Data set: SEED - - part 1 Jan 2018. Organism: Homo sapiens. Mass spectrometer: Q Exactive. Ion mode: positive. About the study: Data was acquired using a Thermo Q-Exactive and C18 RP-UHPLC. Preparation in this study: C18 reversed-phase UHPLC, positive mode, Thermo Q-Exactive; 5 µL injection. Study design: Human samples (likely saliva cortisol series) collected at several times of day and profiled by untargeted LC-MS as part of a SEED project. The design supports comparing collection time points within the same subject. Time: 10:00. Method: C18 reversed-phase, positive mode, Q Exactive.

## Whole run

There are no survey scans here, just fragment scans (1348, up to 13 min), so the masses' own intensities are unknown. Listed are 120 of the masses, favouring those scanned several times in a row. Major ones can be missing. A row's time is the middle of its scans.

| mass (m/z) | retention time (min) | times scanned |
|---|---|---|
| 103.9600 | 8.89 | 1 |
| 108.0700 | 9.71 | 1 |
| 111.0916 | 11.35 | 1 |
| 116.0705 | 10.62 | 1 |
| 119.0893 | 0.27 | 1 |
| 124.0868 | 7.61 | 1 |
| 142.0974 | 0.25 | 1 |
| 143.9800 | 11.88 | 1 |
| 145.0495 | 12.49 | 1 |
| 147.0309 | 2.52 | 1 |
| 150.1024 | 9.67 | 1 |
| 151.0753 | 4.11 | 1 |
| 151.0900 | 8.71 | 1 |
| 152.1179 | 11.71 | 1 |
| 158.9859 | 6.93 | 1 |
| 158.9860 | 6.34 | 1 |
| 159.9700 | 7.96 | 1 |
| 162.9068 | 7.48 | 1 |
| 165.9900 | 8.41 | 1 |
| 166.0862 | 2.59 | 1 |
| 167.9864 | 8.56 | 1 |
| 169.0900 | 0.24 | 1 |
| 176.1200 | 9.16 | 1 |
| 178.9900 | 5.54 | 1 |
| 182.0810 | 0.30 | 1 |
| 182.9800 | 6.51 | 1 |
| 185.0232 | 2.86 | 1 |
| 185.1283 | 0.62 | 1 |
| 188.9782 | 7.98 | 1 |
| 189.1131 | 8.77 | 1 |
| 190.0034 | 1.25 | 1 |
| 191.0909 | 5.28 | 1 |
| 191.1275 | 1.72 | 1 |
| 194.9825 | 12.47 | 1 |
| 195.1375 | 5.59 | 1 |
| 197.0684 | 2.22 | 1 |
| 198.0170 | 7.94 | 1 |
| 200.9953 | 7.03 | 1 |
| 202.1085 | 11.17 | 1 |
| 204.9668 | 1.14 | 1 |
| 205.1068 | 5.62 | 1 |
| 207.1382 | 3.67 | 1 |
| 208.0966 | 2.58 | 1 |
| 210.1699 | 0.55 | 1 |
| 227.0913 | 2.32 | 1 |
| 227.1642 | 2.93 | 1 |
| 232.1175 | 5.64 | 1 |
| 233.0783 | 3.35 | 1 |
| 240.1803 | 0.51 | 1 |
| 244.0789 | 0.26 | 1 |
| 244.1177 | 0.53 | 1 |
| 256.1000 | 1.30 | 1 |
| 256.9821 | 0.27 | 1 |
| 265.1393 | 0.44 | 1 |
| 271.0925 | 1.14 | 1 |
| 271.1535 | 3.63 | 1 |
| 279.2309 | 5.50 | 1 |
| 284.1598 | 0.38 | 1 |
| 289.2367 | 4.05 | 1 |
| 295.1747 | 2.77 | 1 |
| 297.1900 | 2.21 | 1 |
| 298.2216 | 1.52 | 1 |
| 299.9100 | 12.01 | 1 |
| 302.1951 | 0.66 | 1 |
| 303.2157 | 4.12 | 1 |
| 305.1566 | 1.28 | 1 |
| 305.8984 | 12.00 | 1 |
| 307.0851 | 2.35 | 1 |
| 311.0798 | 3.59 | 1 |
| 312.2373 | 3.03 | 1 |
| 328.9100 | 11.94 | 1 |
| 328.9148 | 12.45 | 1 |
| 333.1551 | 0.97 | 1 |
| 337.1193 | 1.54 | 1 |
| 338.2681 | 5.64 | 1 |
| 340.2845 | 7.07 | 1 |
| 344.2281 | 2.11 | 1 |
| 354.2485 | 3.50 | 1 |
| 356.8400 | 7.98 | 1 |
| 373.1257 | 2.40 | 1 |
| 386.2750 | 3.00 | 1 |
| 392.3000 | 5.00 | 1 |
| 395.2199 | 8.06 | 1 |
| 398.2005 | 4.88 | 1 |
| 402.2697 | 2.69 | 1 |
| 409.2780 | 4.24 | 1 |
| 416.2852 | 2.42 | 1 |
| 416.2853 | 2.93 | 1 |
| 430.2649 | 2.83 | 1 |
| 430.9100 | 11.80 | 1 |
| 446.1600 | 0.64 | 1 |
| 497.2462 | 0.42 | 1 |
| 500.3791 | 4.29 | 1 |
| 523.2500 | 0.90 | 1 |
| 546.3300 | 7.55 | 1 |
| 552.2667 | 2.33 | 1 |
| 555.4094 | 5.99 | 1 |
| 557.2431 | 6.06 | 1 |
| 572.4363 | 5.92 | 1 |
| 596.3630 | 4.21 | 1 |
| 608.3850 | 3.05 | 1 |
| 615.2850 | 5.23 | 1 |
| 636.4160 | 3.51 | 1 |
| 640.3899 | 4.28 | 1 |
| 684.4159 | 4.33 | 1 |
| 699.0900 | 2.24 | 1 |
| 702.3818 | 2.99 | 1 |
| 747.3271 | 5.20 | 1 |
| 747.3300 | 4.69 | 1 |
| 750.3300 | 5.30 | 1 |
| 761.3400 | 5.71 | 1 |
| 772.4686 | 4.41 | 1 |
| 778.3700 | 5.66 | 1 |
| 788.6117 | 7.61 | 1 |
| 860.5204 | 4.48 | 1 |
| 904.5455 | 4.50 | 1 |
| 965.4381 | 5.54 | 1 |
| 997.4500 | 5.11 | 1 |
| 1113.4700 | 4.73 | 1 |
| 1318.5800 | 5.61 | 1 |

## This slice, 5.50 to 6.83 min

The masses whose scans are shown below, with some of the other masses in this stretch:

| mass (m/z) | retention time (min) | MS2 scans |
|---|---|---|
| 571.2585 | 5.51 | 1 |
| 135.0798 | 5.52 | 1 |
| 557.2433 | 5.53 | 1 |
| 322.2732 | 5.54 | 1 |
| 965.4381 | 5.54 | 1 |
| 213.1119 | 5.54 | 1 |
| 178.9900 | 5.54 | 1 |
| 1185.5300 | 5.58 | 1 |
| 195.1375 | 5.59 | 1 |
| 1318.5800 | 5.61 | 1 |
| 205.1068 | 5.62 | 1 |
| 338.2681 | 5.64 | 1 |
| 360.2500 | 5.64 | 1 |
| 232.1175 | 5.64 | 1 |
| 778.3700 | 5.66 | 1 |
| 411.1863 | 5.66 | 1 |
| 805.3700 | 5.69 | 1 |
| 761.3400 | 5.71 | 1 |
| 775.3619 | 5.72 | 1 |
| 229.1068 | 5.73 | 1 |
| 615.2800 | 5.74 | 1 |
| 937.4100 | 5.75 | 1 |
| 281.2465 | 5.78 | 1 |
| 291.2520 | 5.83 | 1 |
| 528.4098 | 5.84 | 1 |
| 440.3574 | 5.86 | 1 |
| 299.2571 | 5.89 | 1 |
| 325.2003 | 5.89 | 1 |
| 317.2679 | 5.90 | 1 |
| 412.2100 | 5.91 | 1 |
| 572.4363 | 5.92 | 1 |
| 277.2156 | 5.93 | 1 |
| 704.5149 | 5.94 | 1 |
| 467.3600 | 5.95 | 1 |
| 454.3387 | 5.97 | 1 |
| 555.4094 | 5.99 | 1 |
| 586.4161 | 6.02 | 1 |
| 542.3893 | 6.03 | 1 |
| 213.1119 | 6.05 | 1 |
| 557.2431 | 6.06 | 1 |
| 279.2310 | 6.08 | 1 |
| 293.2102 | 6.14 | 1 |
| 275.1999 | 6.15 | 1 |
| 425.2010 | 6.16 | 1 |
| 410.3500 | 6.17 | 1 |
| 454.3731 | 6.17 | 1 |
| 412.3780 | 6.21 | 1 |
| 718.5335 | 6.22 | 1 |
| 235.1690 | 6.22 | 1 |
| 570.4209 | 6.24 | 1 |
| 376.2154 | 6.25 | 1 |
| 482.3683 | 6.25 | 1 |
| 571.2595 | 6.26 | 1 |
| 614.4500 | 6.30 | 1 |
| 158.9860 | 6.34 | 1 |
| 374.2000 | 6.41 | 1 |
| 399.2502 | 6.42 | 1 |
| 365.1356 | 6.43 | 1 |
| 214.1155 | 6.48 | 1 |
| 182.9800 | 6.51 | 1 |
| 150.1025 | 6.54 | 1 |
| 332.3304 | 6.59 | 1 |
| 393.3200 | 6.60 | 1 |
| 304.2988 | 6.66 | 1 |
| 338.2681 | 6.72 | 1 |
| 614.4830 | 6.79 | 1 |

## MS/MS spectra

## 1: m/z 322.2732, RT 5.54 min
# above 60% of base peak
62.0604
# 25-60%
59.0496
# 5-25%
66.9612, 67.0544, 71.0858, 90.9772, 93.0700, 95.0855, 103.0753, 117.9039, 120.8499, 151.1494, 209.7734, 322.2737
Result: [M+H]+ of NAE 18:3, C20H35NO2 (rule-based lipid annotation).
Peak assignments: 322.2737 = precursor; 103.0753 = C5H11O2+; 95.0855 = C7H11+; 93.0700 = C7H9+; 71.0858 = C5H11+; 67.0544 = C5H7+; 62.0604 = C2H8NO+; 59.0496 = C3H7O+

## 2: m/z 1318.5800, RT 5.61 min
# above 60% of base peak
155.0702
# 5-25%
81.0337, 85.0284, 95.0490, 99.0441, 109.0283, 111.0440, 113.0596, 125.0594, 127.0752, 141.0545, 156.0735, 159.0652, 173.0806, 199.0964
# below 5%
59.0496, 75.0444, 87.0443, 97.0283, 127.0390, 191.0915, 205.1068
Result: Low-mass fragments fit 155.0702 C8H11O3+, 111.0440 C6H7O2+, 99.0441 C5H7O2+, 85.0284 C4H5O2+, 81.0337 C5H5O+. Formula: undetermined. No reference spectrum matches.

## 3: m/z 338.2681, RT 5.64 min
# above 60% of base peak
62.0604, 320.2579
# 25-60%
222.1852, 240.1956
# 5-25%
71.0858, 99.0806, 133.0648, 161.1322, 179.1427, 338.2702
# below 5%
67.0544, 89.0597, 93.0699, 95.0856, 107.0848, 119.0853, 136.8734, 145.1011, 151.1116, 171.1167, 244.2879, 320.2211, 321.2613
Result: Likely the lipid NAE 18:3;O (C20H35NO3, [M+H]+). Confidence 0.79.
Peak assignments: 338.2702 = precursor; 320.2579 = C20H34NO2+ (loss of H2O); 240.1956 = C14H26NO2+ (loss of C6H10O); 222.1852 = C14H24NO+ (loss of C6H12O2); 179.1427 = C12H19O+ (loss of C8H17NO2); 161.1322 = C12H17+ (loss of C8H19NO3); 145.1011 = C11H13+; 133.0648 = C9H9O+; 119.0853 = C9H11+; 99.0806 = C6H11O+; 93.0699 = C7H9+; 71.0858 = C5H11+; 62.0604 = C2H8NO+

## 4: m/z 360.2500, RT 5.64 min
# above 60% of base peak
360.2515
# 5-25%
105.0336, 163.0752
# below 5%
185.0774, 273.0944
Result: Appears at about the same time as scan 3, and together they fit one molecule, C20H35NO3, as [M+H]+ there and [M+Na]+ here. Likely the lipid NAE 18:3;O (C20H35NO3, [M+Na]+). This ion alone may not settle the call. Confidence 0.76.
Peak assignments: 360.2515 = precursor; 163.0752 = C10H11O2+; 105.0336 = C7H5O+

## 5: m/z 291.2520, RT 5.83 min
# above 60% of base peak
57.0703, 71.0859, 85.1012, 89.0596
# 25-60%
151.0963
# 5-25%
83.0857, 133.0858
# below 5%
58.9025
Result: The ion is C16H35O4+. Confidence 1.00.
Peak assignments: 151.0963 = C6H15O4+ (loss of C10H20); 85.1012 = C6H13+; 83.0857 = C6H11+; 71.0859 = C5H11+; 57.0703 = C4H9+

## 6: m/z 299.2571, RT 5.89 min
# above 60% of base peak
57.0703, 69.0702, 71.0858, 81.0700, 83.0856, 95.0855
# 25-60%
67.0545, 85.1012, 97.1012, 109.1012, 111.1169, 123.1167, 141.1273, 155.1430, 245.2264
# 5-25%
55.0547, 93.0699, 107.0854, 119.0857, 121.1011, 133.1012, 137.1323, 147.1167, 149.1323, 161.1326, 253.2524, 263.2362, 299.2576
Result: Likely formula C18H34O3 ([M+H]+, ion C18H35O3+). Confidence 0.84.
Peak assignments: 299.2576 = precursor; 263.2362 = C18H31O+ (loss of 2 H2O); 253.2524 = C17H33O+ (loss of CH2O2); 245.2264 = C18H29+ (loss of 3 H2O); 161.1326 = C12H17+; 155.1430 = C10H19O+ (loss of C8H16O2); 149.1323 = C11H17+; 147.1167 = C11H15+; 141.1273 = C9H17O+ (loss of C9H18O2); 137.1323 = C10H17+ (loss of C8H18O3); 133.1012 = C10H13+; 123.1167 = C9H15+ (loss of C9H20O3); 121.1011 = C9H13+; 119.0857 = C9H11+; 111.1169 = C8H15+ (loss of C10H20O3); 109.1012 = C8H13+ (loss of C10H22O3); 107.0854 = C8H11+; 97.1012 = C7H13+; 95.0855 = C7H11+; 93.0699 = C7H9+; 85.1012 = C6H13+; 83.0856 = C6H11+; 81.0700 = C6H9+; 71.0858 = C5H11+; 69.0702 = C5H9+; 67.0545 = C5H7+; 57.0703 = C4H9+; 55.0547 = C4H7+
Structure candidates for C18H34O3 [M+H]+, most likely first: 9-Oxooctadecanoic acid, CCCCCCCCCC(=O)CCCCCCCC(=O)O (0.46); 10-Oxooctadecanoic acid, CCCCCCCCC(=O)CCCCCCCCC(=O)O (0.05); FA 18:1+1O, CCCCCCCCC1OC1CCCCCCCC(=O)O (0.04); not listed (0.45)

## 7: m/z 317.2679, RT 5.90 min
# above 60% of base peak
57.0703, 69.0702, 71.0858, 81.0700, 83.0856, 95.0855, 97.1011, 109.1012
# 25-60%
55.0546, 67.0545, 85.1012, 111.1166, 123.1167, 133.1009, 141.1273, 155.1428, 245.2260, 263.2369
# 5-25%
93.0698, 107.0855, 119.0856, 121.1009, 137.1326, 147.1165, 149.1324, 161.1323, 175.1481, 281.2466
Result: Level 3: C18H36O4 | [M+H]+ | 9,10-Dihydroxystearic acid or isomer | CCCCCCCCC(O)C(O)CCCCCCCC(=O)O Branching and double-bond position are not determined by this spectrum.
Peak assignments: 263.2369 = C18H31O+ (loss of 3 H2O); 109.1012 = C8H13+; 97.1011 = C7H13+; 95.0855 = C7H11+; 83.0856 = C6H11+; 81.0700 = C6H9+; 71.0858 = C5H11+; 69.0702 = C5H9+; 67.0545 = C5H7+; 57.0703 = C4H9+; 55.0546 = C4H7+

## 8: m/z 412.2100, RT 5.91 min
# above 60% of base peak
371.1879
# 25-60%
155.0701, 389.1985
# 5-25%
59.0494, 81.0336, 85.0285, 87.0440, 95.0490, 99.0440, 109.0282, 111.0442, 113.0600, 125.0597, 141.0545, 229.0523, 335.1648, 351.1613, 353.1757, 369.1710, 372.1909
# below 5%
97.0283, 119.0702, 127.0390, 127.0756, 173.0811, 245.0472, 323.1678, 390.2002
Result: Low-mass fragments fit 155.0701 C8H11O3+, 141.0545 C7H9O3+, 125.0597 C7H9O2+, 113.0600 C6H9O2+, 111.0442 C6H7O2+, 99.0440 C5H7O2+, 95.0490 C6H7O+, 87.0440 C4H7O2+, 85.0285 C4H5O2+, 81.0336 C5H5O+, 59.0494 C3H7O+. Formula: undetermined. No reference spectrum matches.

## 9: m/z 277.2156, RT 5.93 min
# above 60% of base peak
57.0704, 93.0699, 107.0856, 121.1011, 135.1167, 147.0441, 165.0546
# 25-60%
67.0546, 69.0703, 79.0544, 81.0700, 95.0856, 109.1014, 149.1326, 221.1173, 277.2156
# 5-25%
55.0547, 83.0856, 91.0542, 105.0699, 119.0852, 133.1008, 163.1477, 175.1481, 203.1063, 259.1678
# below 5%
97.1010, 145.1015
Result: The ion is C18H29O2+. Confidence 1.00.
Peak assignments: 277.2156 = precursor; 175.1481 = C13H19+ (loss of C5H10O2); 163.1477 = C12H19+ (loss of C6H10O2); 149.1326 = C11H17+ (loss of C7H12O2); 145.1015 = C11H13+ (loss of C7H16O2); 135.1167 = C10H15+ (loss of C8H14O2); 133.1008 = C10H13+ (loss of C8H16O2); 121.1011 = C9H13+ (loss of C9H16O2); 119.0852 = C9H11+ (loss of C9H18O2); 109.1014 = C8H13+ (loss of C10H16O2); 107.0856 = C8H11+ (loss of C10H18O2); 105.0699 = C8H9+ (loss of C10H20O2); 97.1010 = C7H13+ (loss of C11H16O2); 95.0856 = C7H11+ (loss of C11H18O2); 93.0699 = C7H9+ (loss of C11H20O2); 91.0542 = C7H7+ (loss of C11H22O2); 83.0856 = C6H11+ (loss of C12H18O2); 81.0700 = C6H9+ (loss of C12H20O2); 79.0544 = C6H7+ (loss of C12H22O2); 69.0703 = C5H9+; 67.0546 = C5H7+; 57.0704 = C4H9+; 55.0547 = C4H7+

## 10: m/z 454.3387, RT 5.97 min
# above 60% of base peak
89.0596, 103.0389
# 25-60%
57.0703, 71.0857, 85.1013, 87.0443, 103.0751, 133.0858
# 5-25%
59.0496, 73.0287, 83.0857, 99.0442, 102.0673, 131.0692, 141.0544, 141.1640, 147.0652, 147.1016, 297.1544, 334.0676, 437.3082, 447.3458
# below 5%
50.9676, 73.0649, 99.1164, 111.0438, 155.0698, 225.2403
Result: Likely formula C22H44O8 ([M+NH4]+, ion C22H48NO8+). Confidence 0.99.
Peak assignments: 297.1544 = C12H25O8+ (loss of C10H23N); 155.0698 = C8H11O3+; 147.1016 = C7H15O3+; 147.0652 = C6H11O4+; 141.1640 = C10H21+; 141.0544 = C7H9O3+; 133.0858 = C6H13O3+; 131.0692 = C6H11O3+; 111.0438 = C6H7O2+; 103.0751 = C5H11O2+; 103.0389 = C4H7O3+; 99.1164 = C7H15+; 99.0442 = C5H7O2+; 89.0596 = C4H9O2+; 87.0443 = C4H7O2+; 85.1013 = C6H13+; 83.0857 = C6H11+; 73.0649 = C4H9O+; 73.0287 = C3H5O2+; 71.0857 = C5H11+; 59.0496 = C3H7O+; 57.0703 = C4H9+
Structure candidates for C22H44O8 [M+NH4]+, most likely first: CCCCCCCCCCOCCOCCOCCOCCOCCOCC(=O)O (0.24); not listed (0.76)

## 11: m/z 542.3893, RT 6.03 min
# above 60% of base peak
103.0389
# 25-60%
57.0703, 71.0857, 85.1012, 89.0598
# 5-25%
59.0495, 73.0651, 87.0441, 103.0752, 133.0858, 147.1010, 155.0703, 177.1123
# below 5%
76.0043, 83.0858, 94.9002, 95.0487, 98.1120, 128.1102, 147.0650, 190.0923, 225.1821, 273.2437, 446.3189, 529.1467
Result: Likely formula C26H52O10 ([M+NH4]+, ion C26H56NO10+). Confidence 0.98. Likely class: Carboxylic acids and derivatives.
Peak assignments: 273.2437 = C16H33O3+; 177.1123 = C8H17O4+; 155.0703 = C8H11O3+; 147.1010 = C7H15O3+; 147.0650 = C6H11O4+; 133.0858 = C6H13O3+; 103.0752 = C5H11O2+; 103.0389 = C4H7O3+; 89.0598 = C4H9O2+; 87.0441 = C4H7O2+; 85.1012 = C6H13+; 83.0858 = C6H11+; 73.0651 = C4H9O+; 71.0857 = C5H11+; 59.0495 = C3H7O+; 57.0703 = C4H9+
Structure candidates for C26H52O10 [M+NH4]+, most likely first: CCCCCCCCCCOCCOCCOCCOCCOCCOCCOCCOCC(=O)O (0.50); CCCCCCOCCOCCOCCOCCOCCOCCOCCOCC(=O)OC(C)(C)C (0.18); not listed (0.32)

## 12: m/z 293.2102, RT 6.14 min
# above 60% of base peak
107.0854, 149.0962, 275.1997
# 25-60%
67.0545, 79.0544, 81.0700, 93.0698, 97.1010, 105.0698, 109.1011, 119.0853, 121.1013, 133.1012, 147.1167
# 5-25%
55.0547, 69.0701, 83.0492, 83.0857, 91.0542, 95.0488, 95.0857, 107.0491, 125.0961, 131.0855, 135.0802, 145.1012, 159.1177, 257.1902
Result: The ion is C18H29O3+. Confidence 1.00.
Peak assignments: 275.1997 = C18H27O2+ (loss of H2O); 257.1902 = C18H25O+ (loss of 2 H2O); 159.1177 = C12H15+ (loss of C6H14O3); 149.0962 = C10H13O+ (loss of C8H16O2); 147.1167 = C11H15+ (loss of C7H14O3); 145.1012 = C11H13+ (loss of C7H16O3); 135.0802 = C9H11O+ (loss of C9H18O2); 133.1012 = C10H13+ (loss of C8H16O3); 131.0855 = C10H11+ (loss of C8H18O3); 125.0961 = C8H13O+ (loss of C10H16O2); 121.1013 = C9H13+ (loss of C9H16O3); 119.0853 = C9H11+ (loss of C9H18O3); 109.1011 = C8H13+ (loss of C10H16O3); 107.0854 = C8H11+ (loss of C10H18O3); 107.0491 = C7H7O+ (loss of C11H22O2); 105.0698 = C8H9+ (loss of C10H20O3); 97.1010 = C7H13+ (loss of C11H16O3); 95.0857 = C7H11+ (loss of C11H18O3); 95.0488 = C6H7O+ (loss of C12H22O2); 93.0698 = C7H9+; 91.0542 = C7H7+; 83.0857 = C6H11+; 83.0492 = C5H7O+; 81.0700 = C6H9+; 79.0544 = C6H7+; 69.0701 = C5H9+; 67.0545 = C5H7+; 55.0547 = C4H7+

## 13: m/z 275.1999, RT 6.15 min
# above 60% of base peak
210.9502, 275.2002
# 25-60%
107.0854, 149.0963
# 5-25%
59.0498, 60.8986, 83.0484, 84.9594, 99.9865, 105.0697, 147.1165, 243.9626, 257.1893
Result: Likely formula C18H26O2 ([M+H]+, ion C18H27O2+). Confidence 0.77.
Peak assignments: 275.2002 = precursor; 257.1893 = C18H25O+ (loss of H2O); 149.0963 = C10H13O+ (loss of C8H14O); 147.1165 = C11H15+ (loss of C7H12O2); 107.0854 = C8H11+ (loss of C10H16O2); 105.0697 = C8H9+ (loss of C10H18O2); 83.0484 = C5H7O+ (loss of C13H20O); 59.0498 = C3H7O+
Structure candidates for C18H26O2 [M+H]+, most likely first: Nandrolone, CC12CCC3C4CCC(=O)C=C4CCC3C1CCC2O (0.39); not listed (0.61)

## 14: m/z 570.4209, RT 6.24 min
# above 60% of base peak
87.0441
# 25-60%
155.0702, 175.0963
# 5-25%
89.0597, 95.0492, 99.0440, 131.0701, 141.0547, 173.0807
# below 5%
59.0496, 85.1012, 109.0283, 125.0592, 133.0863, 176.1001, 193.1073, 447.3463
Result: Low-mass fragments fit 155.0702 C8H11O3+, 141.0547 C7H9O3+, 99.0440 C5H7O2+, 95.0492 C6H7O+, 89.0597 C4H9O2+, 87.0441 C4H7O2+. Ranked ion formulas (unconfirmed): C28H60NO10+ 0.35. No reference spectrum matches.

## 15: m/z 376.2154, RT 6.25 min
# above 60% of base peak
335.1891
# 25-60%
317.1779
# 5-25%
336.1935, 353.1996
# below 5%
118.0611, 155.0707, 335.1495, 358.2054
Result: Ranked ion formulas (unconfirmed): C18H34NO5S+ 0.52. If right, neutral C18H33NO5S, [M+H]+. Assuming C18H34NO5S+: assigned product ions: 335.1891 C16H31O5S+, 317.1779 C16H29O4S+. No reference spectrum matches.

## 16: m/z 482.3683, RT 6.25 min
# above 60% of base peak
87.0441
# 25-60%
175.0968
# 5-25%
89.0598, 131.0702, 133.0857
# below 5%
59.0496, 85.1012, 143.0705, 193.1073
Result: Tentatively CCCCCCCCCCOCCOCCOCCOCCOCCOCCOC(C)=O or a related isomer (C24H48O8, [M+NH4]+). Confidence 0.63.
Peak assignments: 175.0968 = C8H15O4+; 133.0857 = C6H13O3+; 131.0702 = C6H11O3+; 89.0598 = C4H9O2+; 87.0441 = C4H7O2+; 59.0496 = C3H7O+

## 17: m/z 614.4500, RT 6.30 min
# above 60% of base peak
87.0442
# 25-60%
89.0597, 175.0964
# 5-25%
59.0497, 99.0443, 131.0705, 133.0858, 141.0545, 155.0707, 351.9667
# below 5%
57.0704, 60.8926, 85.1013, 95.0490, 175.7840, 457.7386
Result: Low-mass fragments fit 155.0707 C8H11O3+, 133.0858 C6H13O3+, 131.0705 C6H11O3+, 99.0443 C5H7O2+, 89.0597 C4H9O2+, 87.0442 C4H7O2+, 59.0497 C3H7O+. Formula: undetermined. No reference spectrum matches.

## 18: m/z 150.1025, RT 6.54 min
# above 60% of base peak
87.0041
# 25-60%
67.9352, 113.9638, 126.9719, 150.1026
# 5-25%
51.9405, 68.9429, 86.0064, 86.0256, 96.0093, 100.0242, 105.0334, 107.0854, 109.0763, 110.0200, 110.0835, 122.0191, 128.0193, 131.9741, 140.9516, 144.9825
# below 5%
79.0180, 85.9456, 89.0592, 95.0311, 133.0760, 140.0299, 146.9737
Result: Tentative composition C8H12N3+. The call may need more than this one scan. Some main peaks are unassigned, so the spectrum may be mixed.

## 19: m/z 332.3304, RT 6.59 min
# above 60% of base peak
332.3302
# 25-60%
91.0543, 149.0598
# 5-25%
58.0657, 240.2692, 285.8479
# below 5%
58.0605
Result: The ion is C23H42N+. Confidence 1.00.
Peak assignments: 332.3302 = precursor; 240.2692 = C16H34N+ (loss of C7H8); 91.0543 = C7H7+; 58.0657 = C3H8N+

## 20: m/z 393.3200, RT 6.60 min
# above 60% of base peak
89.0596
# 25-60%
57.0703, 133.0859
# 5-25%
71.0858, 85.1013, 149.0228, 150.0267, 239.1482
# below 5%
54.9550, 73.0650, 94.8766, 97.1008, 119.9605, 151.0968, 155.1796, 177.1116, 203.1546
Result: Level 3: related to the [M+H]+ ion of Laureth-5, CCCCCCCCCCCCOCCOCCOCCOCCOCCO, with -CH2 (-14.0157 Da). So [M+H]+ of C21H44O6. Probably one CH2 fewer (demethylated form or lower homolog); the site is not known. The formula is firmer than the structure.
Peak assignments: 239.1482 = C10H23O6+ (loss of C11H22); 155.1796 = C11H23+; 151.0968 = C6H15O4+; 97.1008 = C7H13+; 85.1013 = C6H13+; 73.0650 = C4H9O+; 71.0858 = C5H11+; 57.0703 = C4H9+

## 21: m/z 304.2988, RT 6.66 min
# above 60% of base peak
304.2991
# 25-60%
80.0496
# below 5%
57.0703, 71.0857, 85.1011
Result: [M]+ of C21H38N: Cetylpyridinium, CCCCCCCCCCCCCCCC[n+]1ccccc1, or an isomer much like it. Confidence 0.98.
Peak assignments: 304.2991 = precursor; 85.1011 = C6H13+; 80.0496 = C5H6N+; 71.0857 = C5H11+; 57.0703 = C4H9+

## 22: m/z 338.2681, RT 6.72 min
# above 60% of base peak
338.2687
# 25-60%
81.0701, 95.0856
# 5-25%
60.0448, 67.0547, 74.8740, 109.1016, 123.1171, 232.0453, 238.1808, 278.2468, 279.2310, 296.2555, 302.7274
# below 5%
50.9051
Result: The ion is C20H36NO3+. Confidence 1.00.
Peak assignments: 338.2687 = precursor; 279.2310 = C18H31O2+ (loss of C2H5NO); 278.2468 = C18H32NO+ (loss of C2H4O2); 238.1808 = C14H24NO2+ (loss of C6H12O); 123.1171 = C9H15+; 109.1016 = C8H13+; 95.0856 = C7H11+; 81.0701 = C6H9+; 67.0547 = C5H7+; 60.0448 = C2H6NO+

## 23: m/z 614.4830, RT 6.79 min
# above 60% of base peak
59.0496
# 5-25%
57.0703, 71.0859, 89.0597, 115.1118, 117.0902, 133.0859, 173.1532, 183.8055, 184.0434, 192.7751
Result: Likely formula C31H64O10 ([M+NH4]+, ion C31H68NO10+). Confidence 0.93.
Peak assignments: 173.1532 = C10H21O2+; 133.0859 = C6H13O3+; 117.0902 = C6H13O2+; 115.1118 = C7H15O+; 89.0597 = C4H9O2+; 71.0859 = C5H11+; 59.0496 = C3H7O+; 57.0703 = C4H9+
Structure candidates for C31H64O10 [M+NH4]+, most likely first: CCCCOCC(C)OCC(C)OCC(C)OCC(C)OCC(C)OCC(C)OCC(C)OCC(C)OCC(C)O (0.46); CCCCOC(C)COC(C)COC(C)COC(C)COC(C)COC(C)COC(C)COC(C)COC(C)CO (0.09); not listed (0.45)

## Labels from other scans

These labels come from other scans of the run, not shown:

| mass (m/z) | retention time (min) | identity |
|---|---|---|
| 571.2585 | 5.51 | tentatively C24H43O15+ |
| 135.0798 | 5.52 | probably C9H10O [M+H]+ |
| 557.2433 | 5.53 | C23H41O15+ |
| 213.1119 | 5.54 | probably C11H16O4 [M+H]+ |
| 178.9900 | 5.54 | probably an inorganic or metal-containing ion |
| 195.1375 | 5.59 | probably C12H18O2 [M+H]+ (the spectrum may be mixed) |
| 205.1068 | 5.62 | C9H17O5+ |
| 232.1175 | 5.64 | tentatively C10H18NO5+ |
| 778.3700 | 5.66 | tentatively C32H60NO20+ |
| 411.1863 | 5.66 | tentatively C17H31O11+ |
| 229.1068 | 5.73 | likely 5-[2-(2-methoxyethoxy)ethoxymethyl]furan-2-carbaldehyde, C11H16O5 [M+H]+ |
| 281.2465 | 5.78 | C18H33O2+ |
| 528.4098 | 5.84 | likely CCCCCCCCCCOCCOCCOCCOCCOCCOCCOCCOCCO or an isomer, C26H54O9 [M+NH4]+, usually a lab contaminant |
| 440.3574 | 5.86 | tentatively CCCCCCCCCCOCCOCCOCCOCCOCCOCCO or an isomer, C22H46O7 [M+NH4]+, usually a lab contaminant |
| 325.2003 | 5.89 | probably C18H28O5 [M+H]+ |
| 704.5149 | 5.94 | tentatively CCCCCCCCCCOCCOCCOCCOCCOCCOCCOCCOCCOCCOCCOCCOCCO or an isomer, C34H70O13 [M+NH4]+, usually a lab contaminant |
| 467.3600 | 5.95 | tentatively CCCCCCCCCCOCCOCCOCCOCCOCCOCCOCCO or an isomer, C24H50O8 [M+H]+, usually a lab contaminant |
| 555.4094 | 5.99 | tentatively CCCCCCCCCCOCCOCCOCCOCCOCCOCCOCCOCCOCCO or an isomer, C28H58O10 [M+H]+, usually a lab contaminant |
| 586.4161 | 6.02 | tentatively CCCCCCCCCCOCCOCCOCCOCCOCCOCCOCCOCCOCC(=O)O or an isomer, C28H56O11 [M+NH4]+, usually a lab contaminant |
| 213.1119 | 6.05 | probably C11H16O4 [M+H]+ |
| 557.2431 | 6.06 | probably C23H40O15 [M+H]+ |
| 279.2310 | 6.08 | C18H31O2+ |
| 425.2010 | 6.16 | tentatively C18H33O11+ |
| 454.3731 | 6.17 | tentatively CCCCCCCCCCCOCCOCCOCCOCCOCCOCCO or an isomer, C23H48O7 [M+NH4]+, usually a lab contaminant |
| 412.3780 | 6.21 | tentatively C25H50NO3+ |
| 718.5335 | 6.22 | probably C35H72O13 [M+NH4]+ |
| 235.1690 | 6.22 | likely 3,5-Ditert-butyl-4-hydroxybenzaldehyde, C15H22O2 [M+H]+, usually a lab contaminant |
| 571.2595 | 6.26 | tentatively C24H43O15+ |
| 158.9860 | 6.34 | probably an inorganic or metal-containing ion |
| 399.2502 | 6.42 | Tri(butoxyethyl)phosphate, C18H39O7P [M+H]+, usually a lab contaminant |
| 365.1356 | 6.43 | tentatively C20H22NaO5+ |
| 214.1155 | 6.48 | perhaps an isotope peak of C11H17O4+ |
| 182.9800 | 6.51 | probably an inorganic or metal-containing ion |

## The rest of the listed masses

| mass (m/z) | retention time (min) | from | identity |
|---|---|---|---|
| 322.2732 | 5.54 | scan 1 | NAE 18:3, C20H35NO2 [M+H]+ |
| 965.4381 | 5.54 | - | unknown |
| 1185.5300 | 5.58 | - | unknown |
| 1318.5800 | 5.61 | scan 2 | unknown |
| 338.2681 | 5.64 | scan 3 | likely NAE 18:3;O, C20H35NO3 [M+H]+ |
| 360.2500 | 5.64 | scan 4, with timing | probably [M+Na]+ of the molecule that gives 338.2681 (likely NAE 18:3;O) |
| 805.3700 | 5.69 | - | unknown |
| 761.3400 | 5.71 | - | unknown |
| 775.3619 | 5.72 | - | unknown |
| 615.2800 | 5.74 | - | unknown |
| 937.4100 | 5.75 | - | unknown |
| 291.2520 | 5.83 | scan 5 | C16H35O4+ |
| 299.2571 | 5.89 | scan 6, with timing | probably [M+H-H2O]+ of the molecule that gives 317.2679 (tentatively 9,10-Dihydroxystearic acid or an isomer) |
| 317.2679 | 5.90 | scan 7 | tentatively 9,10-Dihydroxystearic acid or an isomer, C18H36O4 [M+H]+ |
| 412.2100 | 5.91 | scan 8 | unknown |
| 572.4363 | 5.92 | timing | probably [M+NH4]+ of the molecule that gives 555.4094 (tentatively CCCCCCCCCCOCCOCCOCCOCCOCCOCCOCCOCCOCCO or an isomer), usually a lab contaminant |
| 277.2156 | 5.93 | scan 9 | C18H29O2+ |
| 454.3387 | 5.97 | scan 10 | probably C22H44O8 [M+NH4]+, in a PEG-type series, so probably a contaminant |
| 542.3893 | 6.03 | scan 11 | probably C26H52O10 [M+NH4]+, in a PEG-type series, so probably a contaminant |
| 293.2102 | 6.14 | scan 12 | C18H29O3+ |
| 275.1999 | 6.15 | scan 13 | probably C18H26O2 [M+H]+ |
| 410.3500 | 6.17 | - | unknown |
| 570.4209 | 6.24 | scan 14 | unknown |
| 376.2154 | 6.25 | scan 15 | unknown |
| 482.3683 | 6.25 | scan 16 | tentatively CCCCCCCCCCOCCOCCOCCOCCOCCOCCOC(C)=O or an isomer, C24H48O8 [M+NH4]+, usually a lab contaminant |
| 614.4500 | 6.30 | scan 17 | unknown |
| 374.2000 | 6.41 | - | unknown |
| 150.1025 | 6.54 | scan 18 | tentatively C8H12N3+ (the spectrum may be mixed) |
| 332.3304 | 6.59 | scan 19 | C23H42N+ |
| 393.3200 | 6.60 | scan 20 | probably C21H44O6 [M+H]+ |
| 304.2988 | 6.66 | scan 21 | Cetylpyridinium or an isomer, C21H38N [M]+, usually a lab contaminant |
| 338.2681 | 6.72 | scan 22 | C20H36NO3+ |
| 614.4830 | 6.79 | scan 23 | probably C31H64O10 [M+NH4]+ |

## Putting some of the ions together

- At 5.64 min, 2 masses probably come from one molecule, likely NAE 18:3;O (C20H35NO3): 338.2681 [M+H]+ and 360.2500 [M+Na]+.
- At 5.90 min, 2 masses probably come from one molecule, tentatively 9,10-Dihydroxystearic acid or an isomer (C18H36O4): 317.2679 [M+H]+ and 299.2571 [M+H-H2O]+.
- At 5.99 min, 2 masses probably come from one molecule, tentatively CCCCCCCCCCOCCOCCOCCOCCOCCOCCOCCOCCOCCO or an isomer (C28H58O10), usually a lab contaminant: 555.4094 [M+H]+ and 572.4363 [M+NH4]+.